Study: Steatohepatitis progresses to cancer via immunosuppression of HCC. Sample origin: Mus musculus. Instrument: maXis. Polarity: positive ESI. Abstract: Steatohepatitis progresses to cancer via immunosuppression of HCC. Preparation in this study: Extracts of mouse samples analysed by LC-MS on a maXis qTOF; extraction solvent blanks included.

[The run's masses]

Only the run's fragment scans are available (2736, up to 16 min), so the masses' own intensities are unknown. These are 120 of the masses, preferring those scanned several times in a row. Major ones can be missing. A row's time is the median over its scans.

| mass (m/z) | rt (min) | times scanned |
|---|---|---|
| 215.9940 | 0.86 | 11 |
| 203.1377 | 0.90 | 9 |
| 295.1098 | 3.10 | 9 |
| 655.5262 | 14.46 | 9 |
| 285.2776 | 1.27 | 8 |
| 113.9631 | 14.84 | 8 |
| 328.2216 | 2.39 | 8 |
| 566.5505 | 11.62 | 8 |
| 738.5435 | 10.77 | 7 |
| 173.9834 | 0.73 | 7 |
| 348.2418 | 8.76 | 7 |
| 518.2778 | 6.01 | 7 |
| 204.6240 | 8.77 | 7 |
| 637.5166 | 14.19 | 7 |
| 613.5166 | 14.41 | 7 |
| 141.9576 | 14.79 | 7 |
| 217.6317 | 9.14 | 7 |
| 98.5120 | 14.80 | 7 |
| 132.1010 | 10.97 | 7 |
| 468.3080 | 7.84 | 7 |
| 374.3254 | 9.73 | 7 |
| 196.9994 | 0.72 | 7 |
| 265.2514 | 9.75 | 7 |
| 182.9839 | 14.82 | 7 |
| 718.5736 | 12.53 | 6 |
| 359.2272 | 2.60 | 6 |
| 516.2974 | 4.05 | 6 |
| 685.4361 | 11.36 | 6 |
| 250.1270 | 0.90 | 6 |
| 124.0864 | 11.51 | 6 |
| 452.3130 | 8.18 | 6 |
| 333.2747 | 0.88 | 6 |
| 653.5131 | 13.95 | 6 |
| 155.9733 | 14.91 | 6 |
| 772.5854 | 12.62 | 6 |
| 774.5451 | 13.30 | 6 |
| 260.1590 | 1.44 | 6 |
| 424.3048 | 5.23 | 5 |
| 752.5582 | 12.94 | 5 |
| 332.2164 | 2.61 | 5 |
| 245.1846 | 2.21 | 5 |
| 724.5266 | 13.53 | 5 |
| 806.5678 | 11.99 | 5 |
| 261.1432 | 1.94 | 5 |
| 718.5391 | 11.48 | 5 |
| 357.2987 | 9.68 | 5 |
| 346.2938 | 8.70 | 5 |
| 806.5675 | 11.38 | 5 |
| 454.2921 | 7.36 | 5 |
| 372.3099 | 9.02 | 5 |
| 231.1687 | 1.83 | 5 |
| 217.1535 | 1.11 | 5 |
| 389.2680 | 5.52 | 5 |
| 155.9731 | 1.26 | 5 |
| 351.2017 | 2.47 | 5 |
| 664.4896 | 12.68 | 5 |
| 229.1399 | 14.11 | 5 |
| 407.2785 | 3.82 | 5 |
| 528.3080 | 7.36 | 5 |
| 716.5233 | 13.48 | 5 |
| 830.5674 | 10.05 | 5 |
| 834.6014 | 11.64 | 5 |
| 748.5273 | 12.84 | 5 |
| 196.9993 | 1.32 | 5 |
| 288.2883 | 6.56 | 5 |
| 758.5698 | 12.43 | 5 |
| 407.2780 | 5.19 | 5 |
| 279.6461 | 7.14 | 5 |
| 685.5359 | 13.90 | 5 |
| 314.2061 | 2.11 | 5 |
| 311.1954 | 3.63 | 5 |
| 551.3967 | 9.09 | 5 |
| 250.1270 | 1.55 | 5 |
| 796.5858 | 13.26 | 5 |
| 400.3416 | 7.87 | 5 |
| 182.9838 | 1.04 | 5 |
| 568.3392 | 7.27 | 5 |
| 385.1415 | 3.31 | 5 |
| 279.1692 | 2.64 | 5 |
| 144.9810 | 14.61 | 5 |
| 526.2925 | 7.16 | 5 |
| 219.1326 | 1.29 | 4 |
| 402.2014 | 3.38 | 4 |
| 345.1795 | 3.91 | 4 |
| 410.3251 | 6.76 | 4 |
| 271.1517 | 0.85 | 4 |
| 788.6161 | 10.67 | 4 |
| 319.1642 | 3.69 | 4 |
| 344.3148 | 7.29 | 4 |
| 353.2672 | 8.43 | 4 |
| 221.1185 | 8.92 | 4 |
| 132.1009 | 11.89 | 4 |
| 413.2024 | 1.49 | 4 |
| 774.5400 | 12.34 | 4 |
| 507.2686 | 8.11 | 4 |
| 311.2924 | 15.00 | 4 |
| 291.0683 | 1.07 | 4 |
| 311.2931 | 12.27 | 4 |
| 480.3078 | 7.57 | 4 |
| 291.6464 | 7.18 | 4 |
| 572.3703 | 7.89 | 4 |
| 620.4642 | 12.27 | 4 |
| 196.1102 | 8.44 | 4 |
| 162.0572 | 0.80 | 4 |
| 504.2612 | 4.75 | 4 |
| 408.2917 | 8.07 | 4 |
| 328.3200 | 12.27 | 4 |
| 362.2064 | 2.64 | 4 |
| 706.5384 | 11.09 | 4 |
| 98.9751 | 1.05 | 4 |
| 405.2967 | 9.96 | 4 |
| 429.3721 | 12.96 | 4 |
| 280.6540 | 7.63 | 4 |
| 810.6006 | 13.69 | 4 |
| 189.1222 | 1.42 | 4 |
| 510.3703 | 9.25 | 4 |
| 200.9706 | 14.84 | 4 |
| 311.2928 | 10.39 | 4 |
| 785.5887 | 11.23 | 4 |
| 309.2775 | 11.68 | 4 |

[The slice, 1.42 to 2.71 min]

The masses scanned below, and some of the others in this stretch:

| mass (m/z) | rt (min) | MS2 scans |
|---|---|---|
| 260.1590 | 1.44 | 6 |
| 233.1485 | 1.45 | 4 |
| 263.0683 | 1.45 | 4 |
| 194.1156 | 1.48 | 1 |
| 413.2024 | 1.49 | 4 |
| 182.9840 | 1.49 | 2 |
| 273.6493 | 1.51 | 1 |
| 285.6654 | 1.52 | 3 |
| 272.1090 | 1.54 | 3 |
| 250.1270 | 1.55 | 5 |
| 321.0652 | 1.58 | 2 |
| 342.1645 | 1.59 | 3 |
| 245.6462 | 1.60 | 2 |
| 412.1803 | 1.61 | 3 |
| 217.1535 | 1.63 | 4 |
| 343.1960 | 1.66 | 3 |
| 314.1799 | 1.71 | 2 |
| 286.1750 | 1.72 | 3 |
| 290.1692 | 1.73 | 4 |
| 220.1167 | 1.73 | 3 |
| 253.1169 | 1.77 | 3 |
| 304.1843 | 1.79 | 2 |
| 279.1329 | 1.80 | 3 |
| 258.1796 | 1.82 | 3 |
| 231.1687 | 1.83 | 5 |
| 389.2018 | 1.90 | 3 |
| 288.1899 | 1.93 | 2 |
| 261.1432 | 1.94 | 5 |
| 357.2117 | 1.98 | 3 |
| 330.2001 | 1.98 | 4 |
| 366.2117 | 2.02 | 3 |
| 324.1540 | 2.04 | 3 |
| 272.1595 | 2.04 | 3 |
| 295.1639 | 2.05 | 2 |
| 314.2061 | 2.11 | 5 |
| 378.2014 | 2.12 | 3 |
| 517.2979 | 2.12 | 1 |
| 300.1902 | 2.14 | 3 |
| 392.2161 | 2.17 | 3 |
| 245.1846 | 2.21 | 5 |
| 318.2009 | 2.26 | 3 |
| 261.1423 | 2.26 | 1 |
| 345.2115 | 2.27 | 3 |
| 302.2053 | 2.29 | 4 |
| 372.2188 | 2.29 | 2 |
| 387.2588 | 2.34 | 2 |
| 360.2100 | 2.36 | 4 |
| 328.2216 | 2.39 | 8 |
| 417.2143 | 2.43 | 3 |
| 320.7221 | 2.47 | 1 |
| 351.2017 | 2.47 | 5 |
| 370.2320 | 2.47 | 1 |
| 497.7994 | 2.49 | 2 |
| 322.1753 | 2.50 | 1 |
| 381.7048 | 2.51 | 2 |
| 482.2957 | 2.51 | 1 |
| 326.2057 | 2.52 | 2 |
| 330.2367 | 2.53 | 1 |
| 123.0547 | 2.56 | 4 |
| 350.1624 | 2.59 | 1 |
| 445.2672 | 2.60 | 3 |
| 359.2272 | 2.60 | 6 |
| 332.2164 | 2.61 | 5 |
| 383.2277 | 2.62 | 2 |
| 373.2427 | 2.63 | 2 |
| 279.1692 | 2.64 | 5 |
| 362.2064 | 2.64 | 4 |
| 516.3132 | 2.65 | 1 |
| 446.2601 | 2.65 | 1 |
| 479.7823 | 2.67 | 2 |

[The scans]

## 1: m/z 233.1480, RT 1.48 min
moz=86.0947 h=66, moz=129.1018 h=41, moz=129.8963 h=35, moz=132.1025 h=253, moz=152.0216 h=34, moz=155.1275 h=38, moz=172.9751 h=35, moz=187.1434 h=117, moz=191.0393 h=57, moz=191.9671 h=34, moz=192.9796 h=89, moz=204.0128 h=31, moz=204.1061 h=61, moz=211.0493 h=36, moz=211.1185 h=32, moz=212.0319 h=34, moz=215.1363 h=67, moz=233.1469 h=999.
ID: C10H21N2O4+; most likely C10H20N2O4 as [M+H]+. No structure assigned.

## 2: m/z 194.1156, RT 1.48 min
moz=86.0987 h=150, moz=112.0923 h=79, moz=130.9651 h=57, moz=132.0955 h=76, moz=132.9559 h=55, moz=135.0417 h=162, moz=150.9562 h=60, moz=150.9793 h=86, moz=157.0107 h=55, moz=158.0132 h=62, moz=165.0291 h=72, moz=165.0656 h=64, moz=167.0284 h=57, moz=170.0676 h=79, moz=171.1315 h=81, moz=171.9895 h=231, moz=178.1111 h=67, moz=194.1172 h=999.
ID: Best ion formula, uncertain: C11H16NO2+. This scan alone may not settle the call.

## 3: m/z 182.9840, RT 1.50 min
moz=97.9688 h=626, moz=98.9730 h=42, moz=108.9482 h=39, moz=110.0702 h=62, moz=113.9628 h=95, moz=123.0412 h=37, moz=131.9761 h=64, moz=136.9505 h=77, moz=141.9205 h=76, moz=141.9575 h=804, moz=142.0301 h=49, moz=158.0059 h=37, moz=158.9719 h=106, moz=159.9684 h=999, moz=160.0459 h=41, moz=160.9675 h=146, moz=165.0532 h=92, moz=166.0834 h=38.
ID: Reads as inorganic or metal-containing ion.

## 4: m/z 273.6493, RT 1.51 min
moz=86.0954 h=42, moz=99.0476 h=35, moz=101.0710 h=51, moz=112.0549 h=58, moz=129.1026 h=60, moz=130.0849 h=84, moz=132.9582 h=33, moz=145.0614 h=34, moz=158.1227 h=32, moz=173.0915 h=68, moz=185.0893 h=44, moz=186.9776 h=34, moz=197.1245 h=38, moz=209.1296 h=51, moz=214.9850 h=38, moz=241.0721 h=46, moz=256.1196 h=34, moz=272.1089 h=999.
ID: Unknown.

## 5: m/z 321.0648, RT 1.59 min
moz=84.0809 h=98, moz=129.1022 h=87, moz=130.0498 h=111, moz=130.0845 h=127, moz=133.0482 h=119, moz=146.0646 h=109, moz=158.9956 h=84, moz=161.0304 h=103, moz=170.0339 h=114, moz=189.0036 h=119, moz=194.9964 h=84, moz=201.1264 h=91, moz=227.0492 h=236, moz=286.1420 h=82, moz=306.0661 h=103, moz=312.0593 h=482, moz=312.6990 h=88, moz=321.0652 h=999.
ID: Small ions: 130.0498 C5H8NO3+, 84.0809 C5H10N+.

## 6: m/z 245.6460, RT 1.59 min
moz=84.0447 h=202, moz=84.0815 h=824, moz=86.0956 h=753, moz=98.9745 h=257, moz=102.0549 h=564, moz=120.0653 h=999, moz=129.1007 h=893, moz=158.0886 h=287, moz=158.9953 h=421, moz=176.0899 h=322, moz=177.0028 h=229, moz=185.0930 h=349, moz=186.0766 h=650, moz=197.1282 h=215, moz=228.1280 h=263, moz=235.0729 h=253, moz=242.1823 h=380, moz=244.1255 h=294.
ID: Unassigned.

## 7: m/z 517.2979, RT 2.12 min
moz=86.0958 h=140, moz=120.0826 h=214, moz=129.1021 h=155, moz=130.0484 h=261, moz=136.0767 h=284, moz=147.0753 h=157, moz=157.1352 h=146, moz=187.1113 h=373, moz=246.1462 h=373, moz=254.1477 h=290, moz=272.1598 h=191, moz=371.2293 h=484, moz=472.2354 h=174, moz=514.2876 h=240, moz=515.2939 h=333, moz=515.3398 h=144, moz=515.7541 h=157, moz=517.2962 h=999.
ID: Small ions: 147.0753 C5H11N2O3+, 86.0958 C5H12N+.

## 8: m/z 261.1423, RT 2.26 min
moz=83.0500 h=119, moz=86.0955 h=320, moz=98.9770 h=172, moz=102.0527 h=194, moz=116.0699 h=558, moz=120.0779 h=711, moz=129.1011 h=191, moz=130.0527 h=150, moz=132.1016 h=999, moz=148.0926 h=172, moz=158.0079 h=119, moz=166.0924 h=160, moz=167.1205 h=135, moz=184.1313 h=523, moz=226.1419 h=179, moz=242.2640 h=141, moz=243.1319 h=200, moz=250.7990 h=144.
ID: C11H21N2O5+; most likely C11H20N2O5 as [M+H]+. No structure assigned. This scan alone may not settle the call.
Peak formulas, by exact mass: m/z 243.1319 C11H19N2O4+ loss of H2O; m/z 184.1313 C10H18NO2+ loss of CH3NO3; m/z 132.1016 C6H14NO2+; m/z 130.0527 C8H6N2+•; m/z 129.1011 C6H13N2O+; m/z 116.0699 C5H10NO2+; m/z 86.0955 C5H12N+; m/z 83.0500 C5H7O+
Structure candidates for C11H20N2O5 [M+H]+, most likely first: 0.23 gamma-Glutamylleucine, CC(C)CC(NC(=O)CCC(N)C(=O)O)C(=O)O; 0.12 gamma-Glu-Ile, CCC(C)C(NC(=O)CCC(N)C(=O)O)C(=O)O; 0.03 2-[[(4S)-4-amino-4-carboxybutanoyl]amino]hexanoic acid, CCCCC(NC(=O)CCC(N)C(=O)O)C(=O)O; 0.62 other

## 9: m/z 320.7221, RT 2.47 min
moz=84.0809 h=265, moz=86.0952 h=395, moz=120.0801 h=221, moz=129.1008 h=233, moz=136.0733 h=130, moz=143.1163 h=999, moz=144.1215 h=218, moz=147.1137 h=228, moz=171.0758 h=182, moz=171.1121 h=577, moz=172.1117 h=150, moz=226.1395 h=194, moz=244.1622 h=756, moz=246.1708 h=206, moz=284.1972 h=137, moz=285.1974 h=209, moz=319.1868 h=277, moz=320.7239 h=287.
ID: Small ions: 120.0801 C8H10N+, 86.0952 C5H12N+, 84.0809 C5H10N+.

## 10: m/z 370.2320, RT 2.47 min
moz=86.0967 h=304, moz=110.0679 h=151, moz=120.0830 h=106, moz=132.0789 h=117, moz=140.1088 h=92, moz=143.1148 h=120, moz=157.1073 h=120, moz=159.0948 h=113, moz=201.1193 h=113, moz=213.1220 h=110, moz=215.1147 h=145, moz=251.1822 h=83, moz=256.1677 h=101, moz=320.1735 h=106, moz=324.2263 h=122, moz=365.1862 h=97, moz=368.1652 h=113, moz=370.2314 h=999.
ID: Best ion formula, uncertain: C18H32N3O5+. This scan alone may not settle the call.

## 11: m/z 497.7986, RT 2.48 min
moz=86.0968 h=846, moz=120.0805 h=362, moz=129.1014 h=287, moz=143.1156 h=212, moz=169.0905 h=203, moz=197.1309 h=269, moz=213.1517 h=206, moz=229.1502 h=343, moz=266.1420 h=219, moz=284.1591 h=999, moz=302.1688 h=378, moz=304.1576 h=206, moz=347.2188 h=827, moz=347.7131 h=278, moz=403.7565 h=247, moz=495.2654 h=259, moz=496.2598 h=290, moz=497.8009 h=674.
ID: Small ions: 120.0805 C8H10N+, 86.0968 C5H12N+.

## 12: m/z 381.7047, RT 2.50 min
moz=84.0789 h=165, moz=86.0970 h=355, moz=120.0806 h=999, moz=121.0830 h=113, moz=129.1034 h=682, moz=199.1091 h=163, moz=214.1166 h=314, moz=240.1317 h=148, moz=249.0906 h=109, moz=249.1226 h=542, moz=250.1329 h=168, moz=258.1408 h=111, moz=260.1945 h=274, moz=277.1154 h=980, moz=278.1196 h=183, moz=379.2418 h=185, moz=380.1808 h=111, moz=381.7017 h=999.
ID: Small ions: 120.0806 C8H10N+, 86.0970 C5H12N+.

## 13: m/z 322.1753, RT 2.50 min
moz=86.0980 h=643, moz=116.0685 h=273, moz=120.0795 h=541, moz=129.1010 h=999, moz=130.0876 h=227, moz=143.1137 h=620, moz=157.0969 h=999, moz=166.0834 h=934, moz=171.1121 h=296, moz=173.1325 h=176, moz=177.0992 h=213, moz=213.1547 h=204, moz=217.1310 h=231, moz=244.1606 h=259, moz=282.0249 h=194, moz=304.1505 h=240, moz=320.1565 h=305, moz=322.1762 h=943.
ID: Best ion formula, uncertain: C16H24N3O4+. This scan alone may not settle the call.

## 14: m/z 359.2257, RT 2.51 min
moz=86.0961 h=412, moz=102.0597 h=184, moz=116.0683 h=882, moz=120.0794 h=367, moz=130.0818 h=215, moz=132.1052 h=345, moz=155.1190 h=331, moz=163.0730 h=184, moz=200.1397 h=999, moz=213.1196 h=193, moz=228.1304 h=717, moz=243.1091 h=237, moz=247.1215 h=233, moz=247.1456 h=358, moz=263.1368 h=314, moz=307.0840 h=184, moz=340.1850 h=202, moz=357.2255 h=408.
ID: Composition C16H31N4O5+; not identified further. This scan alone may not settle the call.

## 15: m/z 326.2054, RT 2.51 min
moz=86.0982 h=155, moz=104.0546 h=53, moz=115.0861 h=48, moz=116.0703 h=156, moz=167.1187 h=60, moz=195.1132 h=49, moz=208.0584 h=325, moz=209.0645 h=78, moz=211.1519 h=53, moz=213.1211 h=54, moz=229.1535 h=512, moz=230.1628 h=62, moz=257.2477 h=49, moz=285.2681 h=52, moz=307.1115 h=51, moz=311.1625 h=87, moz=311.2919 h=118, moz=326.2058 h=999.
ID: C16H28N3O4+; most likely C16H27N3O4 as [M+H]+. No structure assigned.

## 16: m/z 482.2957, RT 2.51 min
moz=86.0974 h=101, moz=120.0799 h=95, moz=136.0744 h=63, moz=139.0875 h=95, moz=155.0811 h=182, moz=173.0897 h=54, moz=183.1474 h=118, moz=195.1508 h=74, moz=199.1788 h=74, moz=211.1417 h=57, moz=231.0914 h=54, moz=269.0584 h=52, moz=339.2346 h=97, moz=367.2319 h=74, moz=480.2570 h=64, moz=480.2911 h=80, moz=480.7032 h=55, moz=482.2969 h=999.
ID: C23H40N5O6+; most likely C23H39N5O6 as [M+H]+. No structure assigned. This scan alone may not settle the call.
Peak formulas, by exact mass: m/z 482.2969 precursor; m/z 367.2319 C18H31N4O4+; m/z 231.0914 C16H11N2+; m/z 199.1788 C11H23N2O+; m/z 155.0811 C7H11N2O2+; m/z 136.0744 C8H10NO+; m/z 120.0799 C8H10N+

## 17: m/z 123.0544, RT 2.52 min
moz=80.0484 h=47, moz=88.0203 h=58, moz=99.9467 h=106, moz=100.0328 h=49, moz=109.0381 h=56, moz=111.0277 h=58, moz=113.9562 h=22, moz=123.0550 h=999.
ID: Best ion formula, uncertain: C6H7N2O+. This scan alone may not settle the call.

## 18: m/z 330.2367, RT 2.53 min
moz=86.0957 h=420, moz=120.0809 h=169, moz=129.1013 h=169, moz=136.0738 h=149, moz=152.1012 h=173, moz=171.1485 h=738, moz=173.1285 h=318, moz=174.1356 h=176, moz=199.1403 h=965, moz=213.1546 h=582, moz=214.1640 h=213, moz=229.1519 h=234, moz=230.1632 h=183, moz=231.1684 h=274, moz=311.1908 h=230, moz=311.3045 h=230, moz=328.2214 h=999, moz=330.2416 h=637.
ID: Small ions: 120.0809 C8H10N+, 86.0957 C5H12N+.

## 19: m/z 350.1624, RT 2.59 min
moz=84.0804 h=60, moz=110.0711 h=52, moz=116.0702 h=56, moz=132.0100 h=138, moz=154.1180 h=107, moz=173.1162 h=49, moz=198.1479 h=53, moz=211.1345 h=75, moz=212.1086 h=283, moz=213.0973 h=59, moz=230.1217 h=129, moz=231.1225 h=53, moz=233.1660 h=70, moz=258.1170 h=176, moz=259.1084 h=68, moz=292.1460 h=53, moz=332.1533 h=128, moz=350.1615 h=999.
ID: Neutral losses: H2O to 332.1533. Small ions: 116.0702 C5H10NO2+, 84.0804 C5H10N+.

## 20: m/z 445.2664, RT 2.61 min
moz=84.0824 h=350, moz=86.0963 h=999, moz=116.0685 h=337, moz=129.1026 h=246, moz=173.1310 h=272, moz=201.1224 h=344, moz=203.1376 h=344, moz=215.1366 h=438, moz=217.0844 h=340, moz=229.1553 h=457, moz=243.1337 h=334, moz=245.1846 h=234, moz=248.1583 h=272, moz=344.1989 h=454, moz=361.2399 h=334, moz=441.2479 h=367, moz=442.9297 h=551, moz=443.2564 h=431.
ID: Small ions: 129.1026 C6H13N2O+, 86.0963 C5H12N+.

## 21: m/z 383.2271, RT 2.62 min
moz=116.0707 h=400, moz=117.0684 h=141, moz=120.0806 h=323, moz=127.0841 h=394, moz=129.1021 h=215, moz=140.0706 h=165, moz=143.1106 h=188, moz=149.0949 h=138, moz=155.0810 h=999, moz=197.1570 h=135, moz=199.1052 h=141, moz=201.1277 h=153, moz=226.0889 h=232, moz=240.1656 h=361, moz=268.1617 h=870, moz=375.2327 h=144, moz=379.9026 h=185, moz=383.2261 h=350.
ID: Best ion formula, uncertain: C18H31N4O5+.

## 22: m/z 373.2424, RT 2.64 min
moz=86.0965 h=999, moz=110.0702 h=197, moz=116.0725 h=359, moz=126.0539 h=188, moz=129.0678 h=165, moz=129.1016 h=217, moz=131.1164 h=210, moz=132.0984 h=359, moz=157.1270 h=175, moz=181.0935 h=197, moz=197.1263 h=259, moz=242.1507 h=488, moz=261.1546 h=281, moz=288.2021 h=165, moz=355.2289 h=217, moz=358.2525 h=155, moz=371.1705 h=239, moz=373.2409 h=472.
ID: Best ion formula, uncertain: C17H33N4O5+. This scan alone may not settle the call.
Peak formulas, by exact mass: m/z 373.2409 precursor; m/z 261.1546 C10H21N4O4+; m/z 197.1263 C10H17N2O2+; m/z 131.1164 C6H15N2O+; m/z 129.1016 C6H13N2O+; m/z 126.0539 C6H8NO2+; m/z 110.0702 C5H8N3+; m/z 86.0965 C5H12N+

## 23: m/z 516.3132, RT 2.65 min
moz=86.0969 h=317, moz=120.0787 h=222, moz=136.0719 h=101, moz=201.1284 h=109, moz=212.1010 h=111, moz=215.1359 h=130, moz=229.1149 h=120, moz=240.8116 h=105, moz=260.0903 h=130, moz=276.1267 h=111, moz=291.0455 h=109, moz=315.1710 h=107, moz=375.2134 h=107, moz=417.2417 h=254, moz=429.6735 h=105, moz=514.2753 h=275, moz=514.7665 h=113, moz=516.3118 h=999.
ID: Small ions: 86.0969 C5H12N+.

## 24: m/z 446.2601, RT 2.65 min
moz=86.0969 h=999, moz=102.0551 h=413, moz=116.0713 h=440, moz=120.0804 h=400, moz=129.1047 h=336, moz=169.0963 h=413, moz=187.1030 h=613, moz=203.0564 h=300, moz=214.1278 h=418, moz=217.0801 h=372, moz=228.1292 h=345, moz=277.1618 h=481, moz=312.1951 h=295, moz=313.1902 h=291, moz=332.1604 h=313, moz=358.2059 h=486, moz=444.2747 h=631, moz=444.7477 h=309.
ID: Best ion formula, uncertain: C22H37N3NaO5+. Another ion of the same compound would help confirm this.
Peak formulas, by exact mass: m/z 313.1902 C19H25N2O2+; m/z 312.1951 C20H26NO2+; m/z 169.0963 C8H13N2O2+; m/z 120.0804 C8H10N+; m/z 116.0713 C5H10NO2+; m/z 102.0551 C4H8NO2+; m/z 86.0969 C5H12N+

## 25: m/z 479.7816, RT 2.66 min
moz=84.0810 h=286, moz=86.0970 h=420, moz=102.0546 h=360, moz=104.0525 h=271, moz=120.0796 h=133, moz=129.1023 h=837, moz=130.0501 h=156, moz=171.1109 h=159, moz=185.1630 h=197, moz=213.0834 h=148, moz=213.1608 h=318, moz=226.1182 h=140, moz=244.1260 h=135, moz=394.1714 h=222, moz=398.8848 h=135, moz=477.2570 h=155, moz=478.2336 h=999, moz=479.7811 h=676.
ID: Small ions: 130.0501 C5H8NO3+, 129.1023 C6H13N2O+, 102.0546 C4H8NO2+, 86.0970 C5H12N+, 84.0810 C5H10N+.

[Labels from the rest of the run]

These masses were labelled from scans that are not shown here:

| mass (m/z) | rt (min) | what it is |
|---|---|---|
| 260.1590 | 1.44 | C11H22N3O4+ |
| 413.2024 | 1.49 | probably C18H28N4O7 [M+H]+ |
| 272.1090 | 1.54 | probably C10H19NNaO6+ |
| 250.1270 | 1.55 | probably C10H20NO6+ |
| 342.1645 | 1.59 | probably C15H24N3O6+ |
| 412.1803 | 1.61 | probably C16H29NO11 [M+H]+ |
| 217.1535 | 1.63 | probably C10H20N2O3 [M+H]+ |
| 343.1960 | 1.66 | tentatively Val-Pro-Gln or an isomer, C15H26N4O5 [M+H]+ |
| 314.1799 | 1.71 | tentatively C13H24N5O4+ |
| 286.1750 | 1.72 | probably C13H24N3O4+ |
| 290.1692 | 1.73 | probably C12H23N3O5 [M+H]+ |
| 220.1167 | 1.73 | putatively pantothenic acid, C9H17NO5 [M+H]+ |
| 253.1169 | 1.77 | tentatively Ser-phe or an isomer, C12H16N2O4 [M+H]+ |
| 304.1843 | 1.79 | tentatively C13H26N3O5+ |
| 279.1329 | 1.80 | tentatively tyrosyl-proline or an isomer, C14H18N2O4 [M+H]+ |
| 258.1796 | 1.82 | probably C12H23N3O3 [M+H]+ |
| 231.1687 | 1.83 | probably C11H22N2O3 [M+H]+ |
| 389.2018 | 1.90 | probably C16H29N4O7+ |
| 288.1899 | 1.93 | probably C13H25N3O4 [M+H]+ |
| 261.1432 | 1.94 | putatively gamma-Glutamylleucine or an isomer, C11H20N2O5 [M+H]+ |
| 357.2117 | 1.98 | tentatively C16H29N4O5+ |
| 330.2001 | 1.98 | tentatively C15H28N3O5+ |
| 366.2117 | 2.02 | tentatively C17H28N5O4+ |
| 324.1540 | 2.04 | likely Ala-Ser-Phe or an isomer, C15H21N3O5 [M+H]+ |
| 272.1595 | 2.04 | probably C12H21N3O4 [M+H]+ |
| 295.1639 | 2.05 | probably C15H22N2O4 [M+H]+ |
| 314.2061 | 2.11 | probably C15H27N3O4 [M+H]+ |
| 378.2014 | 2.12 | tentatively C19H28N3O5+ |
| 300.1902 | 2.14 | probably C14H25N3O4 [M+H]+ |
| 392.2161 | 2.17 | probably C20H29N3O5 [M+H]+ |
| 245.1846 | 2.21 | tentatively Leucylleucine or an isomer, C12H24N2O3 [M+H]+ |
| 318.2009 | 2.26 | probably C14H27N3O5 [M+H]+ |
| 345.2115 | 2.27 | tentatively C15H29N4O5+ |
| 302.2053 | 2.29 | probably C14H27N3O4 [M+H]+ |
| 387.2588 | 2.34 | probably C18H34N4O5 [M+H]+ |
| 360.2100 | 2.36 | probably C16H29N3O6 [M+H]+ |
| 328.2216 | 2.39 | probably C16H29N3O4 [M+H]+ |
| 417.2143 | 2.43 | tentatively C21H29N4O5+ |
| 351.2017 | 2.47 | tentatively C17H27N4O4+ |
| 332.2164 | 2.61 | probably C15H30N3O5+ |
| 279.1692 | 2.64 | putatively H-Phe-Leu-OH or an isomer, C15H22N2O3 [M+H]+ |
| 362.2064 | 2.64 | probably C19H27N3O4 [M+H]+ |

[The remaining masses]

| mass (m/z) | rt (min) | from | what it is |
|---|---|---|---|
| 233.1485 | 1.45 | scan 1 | probably C10H20N2O4 [M+H]+ |
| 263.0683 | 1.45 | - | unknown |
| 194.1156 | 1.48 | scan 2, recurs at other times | tentatively C11H16NO2+ (perhaps background, or a peak's tail) |
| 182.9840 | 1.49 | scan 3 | probably an inorganic or metal-containing ion |
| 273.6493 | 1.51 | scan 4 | unknown |
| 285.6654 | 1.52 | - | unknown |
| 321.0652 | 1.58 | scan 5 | unknown |
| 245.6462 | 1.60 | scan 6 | unknown |
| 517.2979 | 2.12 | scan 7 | unknown |
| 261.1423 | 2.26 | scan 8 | probably C11H20N2O5 [M+H]+ |
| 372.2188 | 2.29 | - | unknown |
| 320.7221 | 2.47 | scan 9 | unknown |
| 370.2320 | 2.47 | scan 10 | tentatively C18H32N3O5+ |
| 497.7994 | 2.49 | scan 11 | unknown |
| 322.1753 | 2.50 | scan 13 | tentatively C16H24N3O4+ |
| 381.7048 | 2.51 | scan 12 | unknown |
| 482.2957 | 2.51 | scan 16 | probably C23H39N5O6 [M+H]+ |
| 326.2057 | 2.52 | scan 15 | probably C16H27N3O4 [M+H]+ |
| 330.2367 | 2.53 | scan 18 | unknown |
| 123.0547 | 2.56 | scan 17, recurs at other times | tentatively C6H7N2O+ (perhaps background, or a peak's tail) |
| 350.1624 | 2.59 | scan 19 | unknown |
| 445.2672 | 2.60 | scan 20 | unknown |
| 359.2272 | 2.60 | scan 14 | probably C16H31N4O5+ |
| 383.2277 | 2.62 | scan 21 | tentatively C18H31N4O5+ |
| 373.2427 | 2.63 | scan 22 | tentatively C17H33N4O5+ |
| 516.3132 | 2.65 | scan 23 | unknown |
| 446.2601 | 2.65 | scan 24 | tentatively C22H37N3NaO5+ |
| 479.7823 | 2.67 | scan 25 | unknown |